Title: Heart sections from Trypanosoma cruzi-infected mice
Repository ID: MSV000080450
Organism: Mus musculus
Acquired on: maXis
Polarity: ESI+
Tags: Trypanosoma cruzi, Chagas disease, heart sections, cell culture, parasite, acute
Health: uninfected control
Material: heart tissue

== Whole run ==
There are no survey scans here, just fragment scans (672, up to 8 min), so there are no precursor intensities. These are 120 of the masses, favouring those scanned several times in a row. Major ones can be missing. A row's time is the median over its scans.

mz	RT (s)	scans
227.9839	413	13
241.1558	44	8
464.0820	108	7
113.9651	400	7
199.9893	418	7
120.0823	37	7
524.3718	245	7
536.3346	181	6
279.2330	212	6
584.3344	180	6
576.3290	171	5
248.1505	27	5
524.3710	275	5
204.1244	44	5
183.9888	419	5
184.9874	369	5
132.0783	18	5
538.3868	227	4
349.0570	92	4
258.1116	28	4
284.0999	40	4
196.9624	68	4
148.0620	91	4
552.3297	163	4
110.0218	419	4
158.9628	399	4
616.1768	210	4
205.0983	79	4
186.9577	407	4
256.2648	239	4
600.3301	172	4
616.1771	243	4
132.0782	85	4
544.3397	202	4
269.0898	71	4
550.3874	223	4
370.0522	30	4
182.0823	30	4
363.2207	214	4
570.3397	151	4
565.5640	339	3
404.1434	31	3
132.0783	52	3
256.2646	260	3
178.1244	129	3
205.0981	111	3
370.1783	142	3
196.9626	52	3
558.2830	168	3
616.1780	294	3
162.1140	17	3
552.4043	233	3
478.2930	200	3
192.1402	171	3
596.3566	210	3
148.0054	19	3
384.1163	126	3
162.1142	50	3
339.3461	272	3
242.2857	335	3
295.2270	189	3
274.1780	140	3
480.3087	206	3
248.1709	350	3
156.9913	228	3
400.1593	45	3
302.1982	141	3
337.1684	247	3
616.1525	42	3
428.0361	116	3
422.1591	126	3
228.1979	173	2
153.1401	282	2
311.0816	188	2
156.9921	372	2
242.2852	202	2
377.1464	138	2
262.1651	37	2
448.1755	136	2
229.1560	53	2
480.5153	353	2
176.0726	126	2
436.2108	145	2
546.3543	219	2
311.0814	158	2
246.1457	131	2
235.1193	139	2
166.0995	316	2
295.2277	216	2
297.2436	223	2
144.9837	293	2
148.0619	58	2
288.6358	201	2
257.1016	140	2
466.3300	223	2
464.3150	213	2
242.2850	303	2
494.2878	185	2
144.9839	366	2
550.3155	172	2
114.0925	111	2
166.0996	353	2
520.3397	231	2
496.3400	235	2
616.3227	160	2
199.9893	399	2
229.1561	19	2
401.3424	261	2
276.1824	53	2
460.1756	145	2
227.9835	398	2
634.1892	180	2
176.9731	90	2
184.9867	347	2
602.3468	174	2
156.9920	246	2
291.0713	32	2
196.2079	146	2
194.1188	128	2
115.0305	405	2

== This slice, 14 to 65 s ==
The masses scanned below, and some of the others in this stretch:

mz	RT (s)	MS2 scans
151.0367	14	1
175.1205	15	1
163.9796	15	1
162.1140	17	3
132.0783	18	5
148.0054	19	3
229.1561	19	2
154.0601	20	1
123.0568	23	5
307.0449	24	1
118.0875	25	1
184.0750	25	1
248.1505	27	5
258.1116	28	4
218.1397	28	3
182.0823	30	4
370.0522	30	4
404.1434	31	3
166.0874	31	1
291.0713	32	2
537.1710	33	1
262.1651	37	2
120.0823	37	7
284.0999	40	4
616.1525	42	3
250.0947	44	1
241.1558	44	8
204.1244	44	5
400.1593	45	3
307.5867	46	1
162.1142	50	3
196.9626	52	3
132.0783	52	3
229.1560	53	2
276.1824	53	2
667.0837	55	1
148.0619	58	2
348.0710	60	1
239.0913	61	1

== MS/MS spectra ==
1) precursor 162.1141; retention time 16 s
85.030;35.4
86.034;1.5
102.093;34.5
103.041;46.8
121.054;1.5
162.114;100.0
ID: Composition C7H16NO3+; not identified further. (p = 1.00).
Peak formulas, by exact mass: 162.114: C7H16NO3+ precursor | 103.041: C4H7O3+ (C3H9N lost) | 102.093: C5H12NO+ (C2H4O2 lost) | 85.030: C4H5O2+

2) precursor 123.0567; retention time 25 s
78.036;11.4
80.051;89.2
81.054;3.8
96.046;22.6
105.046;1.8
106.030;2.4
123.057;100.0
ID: Composition C6H7N2O+; not identified further. Possibly formed in the source. (p = 1.00).
Peak formulas, by exact mass: 123.057: C6H7N2O+ precursor | 96.046: C5H6NO+ (HCN lost) | 80.051: C5H6N+ (HNCO lost) | 78.036: C5H4N+ (CH3NO lost)

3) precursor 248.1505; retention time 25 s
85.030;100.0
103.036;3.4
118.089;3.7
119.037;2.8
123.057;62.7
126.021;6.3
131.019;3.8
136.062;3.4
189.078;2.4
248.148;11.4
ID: [M+H]+ of CAR 4:0;O, C11H21NO5 (rule-based lipid annotation).
Peak formulas, by exact mass: 126.021: C5H4NO3+ | 85.030: C4H5O2+ (C7H17NO3 lost)

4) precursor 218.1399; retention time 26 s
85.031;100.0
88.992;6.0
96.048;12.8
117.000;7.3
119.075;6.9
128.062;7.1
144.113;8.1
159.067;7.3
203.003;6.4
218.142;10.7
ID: Tentative composition C10H20NO4+. (p = 0.89).
Peak formulas, by exact mass: 218.142: C10H20NO4+ precursor | 159.067: C7H11O4+ (C3H9N lost) | 85.031: C4H5O2+ (C6H15NO2 lost)

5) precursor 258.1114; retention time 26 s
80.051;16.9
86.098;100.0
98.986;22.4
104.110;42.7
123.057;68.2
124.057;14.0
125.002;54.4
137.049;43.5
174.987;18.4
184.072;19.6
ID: Composition C8H21NO6P+; not identified further. (p = 0.98).
Peak formulas, by exact mass: 125.002: C2H6O4P+ (C6H15NO2 lost) | 98.986: H4O4P+ (C8H17NO2 lost) | 86.098: C5H12N+ (C3H9O6P lost) | 80.051: C5H6N+

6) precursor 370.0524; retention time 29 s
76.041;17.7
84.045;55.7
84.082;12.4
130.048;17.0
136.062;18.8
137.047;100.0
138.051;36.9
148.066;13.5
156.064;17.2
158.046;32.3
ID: Tentatively adenosine 5'-monophosphate, Nc1ncnc2c1ncn2C1OC(COP(=O)(O)O)C(O)C1O or a related isomer (C10H14N5O7P, [M+Na]+). Another ion of the same compound would help confirm this. (p = 0.60).
Peak formulas, by exact mass: 130.048: C3H9NNaO3+ | 84.082: C5H10N+ | 84.045: C4H6NO+ | 76.041: C2H6NO2+

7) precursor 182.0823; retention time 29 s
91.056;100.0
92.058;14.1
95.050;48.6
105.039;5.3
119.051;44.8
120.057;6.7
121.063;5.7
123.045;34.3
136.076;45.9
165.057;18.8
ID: [M+H]+, C9H11NO3, NC(Cc1ccc(O)cc1)C(=O)O, Tyrosine [level 2].
Peak formulas, by exact mass: 165.057: C9H9O3+ (NH3 lost) | 136.076: C8H10NO+ tyrosine immonium | 123.045: C7H7O2+ (C2H5NO lost) | 119.051: C8H7O+ (CH5NO2 lost) | 95.050: C6H7O+ (piece *c1ccc(O)cc1) | 91.056: C7H7+ benzyl/tropylium

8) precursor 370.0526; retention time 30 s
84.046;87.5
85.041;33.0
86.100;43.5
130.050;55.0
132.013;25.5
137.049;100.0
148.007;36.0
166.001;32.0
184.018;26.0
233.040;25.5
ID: Likely adenosine 5'-monophosphate, Nc1ncnc2c1ncn2C1OC(COP(=O)(O)O)C(O)C1O or a close isomer (C10H14N5O7P, [M+Na]+). Another ion of the same compound would help confirm this. (p = 0.85).
Peak formulas, by exact mass: 85.041: C3H5N2O+ | 84.046: C4H6NO+

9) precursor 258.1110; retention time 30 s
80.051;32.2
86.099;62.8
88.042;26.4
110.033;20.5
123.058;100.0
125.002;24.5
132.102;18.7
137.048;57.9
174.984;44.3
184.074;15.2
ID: Composition C8H21NO6P+; not identified further. This scan alone may not settle the call. (p = 0.91).
Peak formulas, by exact mass: 184.074: C5H15NO4P+ (C3H6O2 lost) | 132.102: C6H14NO2+ (C2H7O4P lost) | 125.002: C2H6O4P+ (C6H15NO2 lost) | 88.042: C3H6NO2+ | 86.099: C5H12N+ (C3H9O6P lost) | 80.051: C5H6N+

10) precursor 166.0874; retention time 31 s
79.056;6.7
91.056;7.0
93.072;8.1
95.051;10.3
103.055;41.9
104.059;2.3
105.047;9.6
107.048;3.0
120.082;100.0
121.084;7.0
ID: Phenylalanine, C9H11NO2, [M+H]+, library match (level 2). SMILES NC(Cc1ccccc1)C(=O)O.
Peak formulas, by exact mass: 120.082: C8H10N+ phenylalanine immonium | 103.055: C8H7+ (CH5NO2 lost) | 95.051: C6H7O+ (C3H5NO lost) | 93.072: C7H9+ (piece *Cc1ccccc1) | 91.056: C7H7+ benzyl/tropylium | 79.056: C6H7+ (piece *c1ccccc1)

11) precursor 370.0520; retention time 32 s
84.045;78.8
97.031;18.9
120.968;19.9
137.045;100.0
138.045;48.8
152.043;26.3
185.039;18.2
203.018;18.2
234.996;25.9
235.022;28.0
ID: Likely adenosine 5'-monophosphate, Nc1ncnc2c1ncn2C1OC(COP(=O)(O)O)C(O)C1O or a close isomer (C10H14N5O7P, [M+Na]+). Another ion of the same compound would help confirm this. (p = 0.83).
Peak formulas, by exact mass: 120.968: C2H2O4P+ | 97.031: C5H5O2+ | 84.045: C4H6NO+

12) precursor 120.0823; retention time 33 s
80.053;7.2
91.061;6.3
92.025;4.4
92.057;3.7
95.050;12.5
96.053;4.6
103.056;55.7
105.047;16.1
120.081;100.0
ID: Composition C8H10N+; not identified further. This scan alone may not settle the call. (p = 0.98).
Peak formulas, by exact mass: 120.081: C8H10N+ precursor | 103.056: C8H7+ (NH3 lost)

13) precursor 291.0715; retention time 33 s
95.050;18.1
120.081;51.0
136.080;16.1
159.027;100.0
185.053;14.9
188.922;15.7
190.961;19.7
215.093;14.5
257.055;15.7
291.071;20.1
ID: [M+Na]+ of C10H12N4O5; best candidate, uncertain: Inosine, O=c1nc[nH]c2c1ncn2C1OC(CO)C(O)C1O. This scan alone may not settle the call. (p = 0.62).
Chance of each structure for C10H12N4O5 [M+Na]+: Inosine, O=c1nc[nH]c2c1ncn2C1OC(CO)C(O)C1O 62% | Allopurinol riboside, OCC1OC(n2ncc3c(O)ncnc32)C(O)C1O 3% | something else 35%
Peak formulas, by exact mass: 291.071: C10H12N4NaO5+ precursor | 159.027: C4H8NaO5+ (C6H4N4 lost)

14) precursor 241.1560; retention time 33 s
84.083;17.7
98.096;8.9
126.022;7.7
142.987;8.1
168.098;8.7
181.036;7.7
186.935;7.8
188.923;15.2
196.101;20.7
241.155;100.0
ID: Tentative composition C12H21N2O3+. This scan alone may not settle the call.

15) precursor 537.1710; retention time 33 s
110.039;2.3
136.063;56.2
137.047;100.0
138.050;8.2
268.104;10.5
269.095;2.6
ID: Composition C20H25N8O10+; not identified further. (p = 0.91)

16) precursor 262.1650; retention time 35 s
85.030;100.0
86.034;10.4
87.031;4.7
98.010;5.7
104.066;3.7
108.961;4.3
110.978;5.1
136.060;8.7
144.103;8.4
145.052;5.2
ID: CAR 5:0;O, C12H23NO5, [M+H]+; acylcarnitine by its class-specific fragments.
Peak formulas, by exact mass: 145.052: C6H9O4+ (C6H15NO lost) | 144.103: C7H14NO2+ (C5H10O3 lost) | 85.030: C4H5O2+ (C8H19NO3 lost)

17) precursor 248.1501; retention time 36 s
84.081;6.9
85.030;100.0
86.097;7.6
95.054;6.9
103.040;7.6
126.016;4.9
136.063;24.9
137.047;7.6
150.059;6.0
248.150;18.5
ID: Tentatively the lipid CAR 4:0;O (C11H21NO5, [M+H]+). (p = 0.61).
Peak formulas, by exact mass: 248.150: C11H22NO5+ precursor | 137.047: C4H9O5+ (C7H13N lost) | 136.063: C4H10NO4+ (C7H12O lost) | 103.040: C4H7O3+ (C7H15NO2 lost) | 86.097: C5H12N+ (C6H10O5 lost) | 85.030: C4H5O2+ (C7H17NO3 lost) | 84.081: C5H10N+ (C6H12O5 lost)

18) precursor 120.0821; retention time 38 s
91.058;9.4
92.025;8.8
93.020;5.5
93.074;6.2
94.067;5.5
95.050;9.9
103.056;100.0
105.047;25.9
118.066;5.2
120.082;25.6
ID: Composition C8H10N+; not identified further. This scan alone may not settle the call. (p = 0.98).
Peak formulas, by exact mass: 120.082: C8H10N+ precursor | 103.056: C8H7+ (NH3 lost) | 94.067: C6H8N+ (C2H2 lost)

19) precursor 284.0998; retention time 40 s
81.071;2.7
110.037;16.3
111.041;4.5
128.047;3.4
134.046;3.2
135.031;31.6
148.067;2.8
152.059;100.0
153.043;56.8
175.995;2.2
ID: Ion C10H14N5O5+, likely [M+H]+ of C10H13N5O5; structure open. (p = 0.96).
Chance of each structure for C10H13N5O5 [M+H]+: Guanosine, Nc1nc2c(ncn2C2OC(CO)C(O)C2O)c(=O)[nH]1 42% | something else 58%
Peak formulas, by exact mass: 153.043: C5H5N4O2+ (C5H9NO3 lost) | 152.059: C5H6N5O+ (C5H8O4 lost)

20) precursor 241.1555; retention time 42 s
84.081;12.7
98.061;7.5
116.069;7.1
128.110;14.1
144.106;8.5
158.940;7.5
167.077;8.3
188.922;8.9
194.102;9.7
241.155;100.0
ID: Tentative composition C12H21N2O3+. This scan alone may not settle the call.

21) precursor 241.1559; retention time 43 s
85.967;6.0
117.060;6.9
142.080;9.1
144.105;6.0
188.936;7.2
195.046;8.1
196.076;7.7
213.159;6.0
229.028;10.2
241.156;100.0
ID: Tentative composition C12H21N2O3+. This scan alone may not settle the call.

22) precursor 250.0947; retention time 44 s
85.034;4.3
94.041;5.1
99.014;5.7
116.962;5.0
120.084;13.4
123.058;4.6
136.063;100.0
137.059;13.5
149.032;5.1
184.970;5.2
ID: Ion C10H12N5O3+, likely [M+H]+ of C10H11N5O3; structure open. (p = 0.83).
Chance of each structure for C10H11N5O3 [M+H]+: Nc1ncnc2c1ncn2C1OC(CO)C2OC21 6% | 2-(6-aminopurin-9-yl)-5-methylideneoxolane-3,4-diol, C=C1OC(n2cnc3c(N)ncnc32)C(O)C1O 6% | something else 88%
Peak formulas, by exact mass: 136.063: C5H6N5+ (C5H6O3 lost) | 123.058: C6H7N2O+ (C4H5N3O2 lost) | 120.084: C8H10N+ (C2H2N4O3 lost) | 94.041: C4H4N3+ (C6H8N2O3 lost)

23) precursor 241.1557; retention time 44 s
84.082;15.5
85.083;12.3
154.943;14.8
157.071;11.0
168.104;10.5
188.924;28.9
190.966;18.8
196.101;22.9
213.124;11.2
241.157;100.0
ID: Tentative composition C12H21N2O3+. This scan alone may not settle the call.

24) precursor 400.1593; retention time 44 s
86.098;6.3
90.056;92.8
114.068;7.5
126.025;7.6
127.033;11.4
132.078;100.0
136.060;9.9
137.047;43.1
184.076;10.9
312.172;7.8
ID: Fragments with one fitting formula: 90.056 C3H8NO2+, 86.098 C5H12N+. Formula: undetermined. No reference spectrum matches.

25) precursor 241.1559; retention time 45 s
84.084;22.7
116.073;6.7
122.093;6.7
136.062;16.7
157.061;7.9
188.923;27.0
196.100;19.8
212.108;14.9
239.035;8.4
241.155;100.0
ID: Tentative composition C12H21N2O3+. This scan alone may not settle the call.

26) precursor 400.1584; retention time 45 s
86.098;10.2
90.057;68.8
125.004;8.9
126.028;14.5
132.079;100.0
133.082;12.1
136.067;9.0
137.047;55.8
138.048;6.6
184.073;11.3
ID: Fragments with one fitting formula: 90.057 C3H8NO2+, 86.098 C5H12N+. Formula: undetermined. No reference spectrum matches.

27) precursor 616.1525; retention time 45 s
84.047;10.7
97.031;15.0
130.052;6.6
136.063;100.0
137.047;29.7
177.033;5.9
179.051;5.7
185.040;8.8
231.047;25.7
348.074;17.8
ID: Fragments with one fitting formula: 84.047 C4H6NO+. Formula: undetermined. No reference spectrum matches.

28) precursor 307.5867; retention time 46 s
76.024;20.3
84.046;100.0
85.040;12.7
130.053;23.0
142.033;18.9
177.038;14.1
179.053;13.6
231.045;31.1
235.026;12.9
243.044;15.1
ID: Fragments with one fitting formula: 85.040 C3H5N2O+, 84.046 C4H6NO+. Formula: undetermined. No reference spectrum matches.

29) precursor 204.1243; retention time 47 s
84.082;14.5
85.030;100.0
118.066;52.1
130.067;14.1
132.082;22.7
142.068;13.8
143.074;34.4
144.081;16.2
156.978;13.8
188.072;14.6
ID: Composition C9H18NO4+; not identified further. (p = 1.00).
Peak formulas, by exact mass: 132.082: C9H10N+ | 118.066: C8H8N+ | 85.030: C4H5O2+ (C5H13NO2 lost) | 84.082: C5H10N+ (C4H8O4 lost)

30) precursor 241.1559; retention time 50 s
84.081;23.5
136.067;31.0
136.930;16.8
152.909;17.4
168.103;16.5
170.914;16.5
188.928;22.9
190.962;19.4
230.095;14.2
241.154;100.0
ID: Tentative composition C12H21N2O3+. This scan alone may not settle the call.

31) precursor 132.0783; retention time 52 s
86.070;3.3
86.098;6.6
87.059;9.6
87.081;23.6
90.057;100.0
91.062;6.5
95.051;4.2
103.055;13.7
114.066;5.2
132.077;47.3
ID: [M+H]+ of C4H9N3O2; best candidate, uncertain: Creatine, CN(CC(=O)O)C(=N)N. This scan alone may not settle the call. (p = 0.62).
Chance of each structure for C4H9N3O2 [M+H]+: Creatine, CN(CC(=O)O)C(=N)N 62% | 2-carbamimidamidopropanoic acid, CC(NC(=N)N)C(=O)O 4% | 2-[[(E)-aminomethylideneamino]-methylamino]acetic acid, CN(CC(=O)O)N=CN 3% | something else 31%
Peak formulas, by exact mass: 132.077: C4H10N3O2+ precursor | 114.066: C4H8N3O+ (H2O lost) | 90.057: C3H8NO2+ (CH2N2 lost)

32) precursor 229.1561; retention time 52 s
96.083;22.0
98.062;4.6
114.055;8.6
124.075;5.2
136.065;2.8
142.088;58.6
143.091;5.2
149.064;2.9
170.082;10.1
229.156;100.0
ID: [M]+ of C11H21N2O3; best candidate, uncertain: Tmap, CC(C(=O)N1CCCC1C(=O)[O-])[N+](C)(C)C. (p = 0.65).
Chance of each structure: Tmap, CC(C(=O)N1CCCC1C(=O)[O-])[N+](C)(C)C as [M]+ 65% | C[N+](C)(C)CCC(=O)N1CCCC1C(=O)O as [M]+ (in silico) 3% | something else 32%
Peak formulas, by exact mass: 229.156: C11H21N2O3+ precursor | 170.082: C8H12NO3+ (C3H9N lost) | 142.088: C7H12NO2+ (C4H9NO lost) | 114.055: C5H8NO2+ (C6H13NO lost) | 98.062: C5H8NO+ (C6H13NO2 lost) | 96.083: C6H10N+ (C5H11NO3 lost)

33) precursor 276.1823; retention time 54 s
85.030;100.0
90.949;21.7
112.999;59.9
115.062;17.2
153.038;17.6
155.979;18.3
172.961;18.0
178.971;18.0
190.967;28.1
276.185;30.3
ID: Tentative composition C13H26NO5+. This scan alone may not settle the call. Some main peaks are unassigned, so the spectrum may be mixed.

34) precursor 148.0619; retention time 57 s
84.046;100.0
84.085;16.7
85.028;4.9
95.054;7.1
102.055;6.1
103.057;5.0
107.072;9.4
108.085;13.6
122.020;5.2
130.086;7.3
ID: Likely glutamic acid, NC(CCC(=O)O)C(=O)O (C5H9NO4, [M+H]+). This scan alone may not settle the call. (p = 0.90).
Chance of each structure for C5H9NO4 [M+H]+: glutamic acid, NC(CCC(=O)O)C(=O)O 90% | something else 10%
Peak formulas, by exact mass: 102.055: C4H8NO2+ (CH2O2 lost) | 85.028: C4H5O2+ (CH5NO2 lost) | 84.046: C4H6NO+ (CH2O2 + H2O lost)

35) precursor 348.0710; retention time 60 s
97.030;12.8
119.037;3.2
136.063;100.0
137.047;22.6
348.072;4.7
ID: adenosine 5'-monophosphate, C10H14N5O7P, [M+H]+, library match (level 2). SMILES Nc1ncnc2c1ncn2C1OC(COP(=O)(O)O)C(O)C1O.
Peak formulas, by exact mass: 348.072: C10H15N5O7P+ precursor | 97.030: C5H5O2+

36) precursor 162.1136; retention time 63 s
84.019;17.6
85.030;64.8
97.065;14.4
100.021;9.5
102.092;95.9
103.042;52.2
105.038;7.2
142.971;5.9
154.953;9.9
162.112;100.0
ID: Composition C7H16NO3+; not identified further. This scan alone may not settle the call. (p = 0.95).
Peak formulas, by exact mass: 162.112: C7H16NO3+ precursor | 102.092: C5H12NO+ (C2H4O2 lost) | 97.065: C6H9O+ | 85.030: C4H5O2+

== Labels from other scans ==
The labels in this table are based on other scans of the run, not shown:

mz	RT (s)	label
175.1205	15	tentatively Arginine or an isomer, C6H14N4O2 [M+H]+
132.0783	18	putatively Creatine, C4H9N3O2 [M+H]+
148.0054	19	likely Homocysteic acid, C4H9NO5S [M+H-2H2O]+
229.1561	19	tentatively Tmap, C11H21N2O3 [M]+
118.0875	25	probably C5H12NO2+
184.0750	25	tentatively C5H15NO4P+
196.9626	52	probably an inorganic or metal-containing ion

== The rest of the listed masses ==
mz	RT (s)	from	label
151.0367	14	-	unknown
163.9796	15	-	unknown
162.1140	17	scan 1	C7H16NO3+
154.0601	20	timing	probably [M+Na]+ of the molecule that gives 132.0783 (putatively Creatine)
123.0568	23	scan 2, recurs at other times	C6H7N2O+ (perhaps background, or a peak's tail)
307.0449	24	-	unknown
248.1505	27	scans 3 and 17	CAR 4:0;O, C11H21NO5 [M+H]+
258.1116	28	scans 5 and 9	C8H21NO6P+
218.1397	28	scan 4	tentatively C10H20NO4+
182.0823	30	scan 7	putatively Tyrosine, C9H11NO3 [M+H]+
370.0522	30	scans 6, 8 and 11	likely adenosine 5'-monophosphate or an isomer, C10H14N5O7P [M+Na]+
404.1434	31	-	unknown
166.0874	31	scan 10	putatively Phenylalanine, C9H11NO2 [M+H]+
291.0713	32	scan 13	tentatively Inosine, C10H12N4O5 [M+Na]+
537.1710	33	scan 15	C20H25N8O10+
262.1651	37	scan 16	CAR 5:0;O, C12H23NO5 [M+H]+
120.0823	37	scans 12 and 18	probably C8H10N+
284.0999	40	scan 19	probably C10H13N5O5 [M+H]+
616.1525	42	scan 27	unknown
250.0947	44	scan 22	probably C10H11N5O3 [M+H]+
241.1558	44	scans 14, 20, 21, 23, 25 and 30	tentatively C12H21N2O3+
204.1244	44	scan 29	C9H18NO4+
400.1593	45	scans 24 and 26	unknown
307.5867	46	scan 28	unknown
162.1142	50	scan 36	probably C7H16NO3+
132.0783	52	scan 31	tentatively Creatine, C4H9N3O2 [M+H]+
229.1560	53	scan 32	tentatively Tmap, C11H21N2O3 [M]+
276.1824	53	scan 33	tentatively C13H26NO5+ (the spectrum may be mixed)
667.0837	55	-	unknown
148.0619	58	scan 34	likely glutamic acid, C5H9NO4 [M+H]+
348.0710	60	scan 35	putatively adenosine 5'-monophosphate, C10H14N5O7P [M+H]+
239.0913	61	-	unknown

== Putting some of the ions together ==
- At 18 s, 2 masses probably come from one molecule, putatively Creatine (C4H9N3O2): 132.0783 [M+H]+ and 154.0601 [M+Na]+.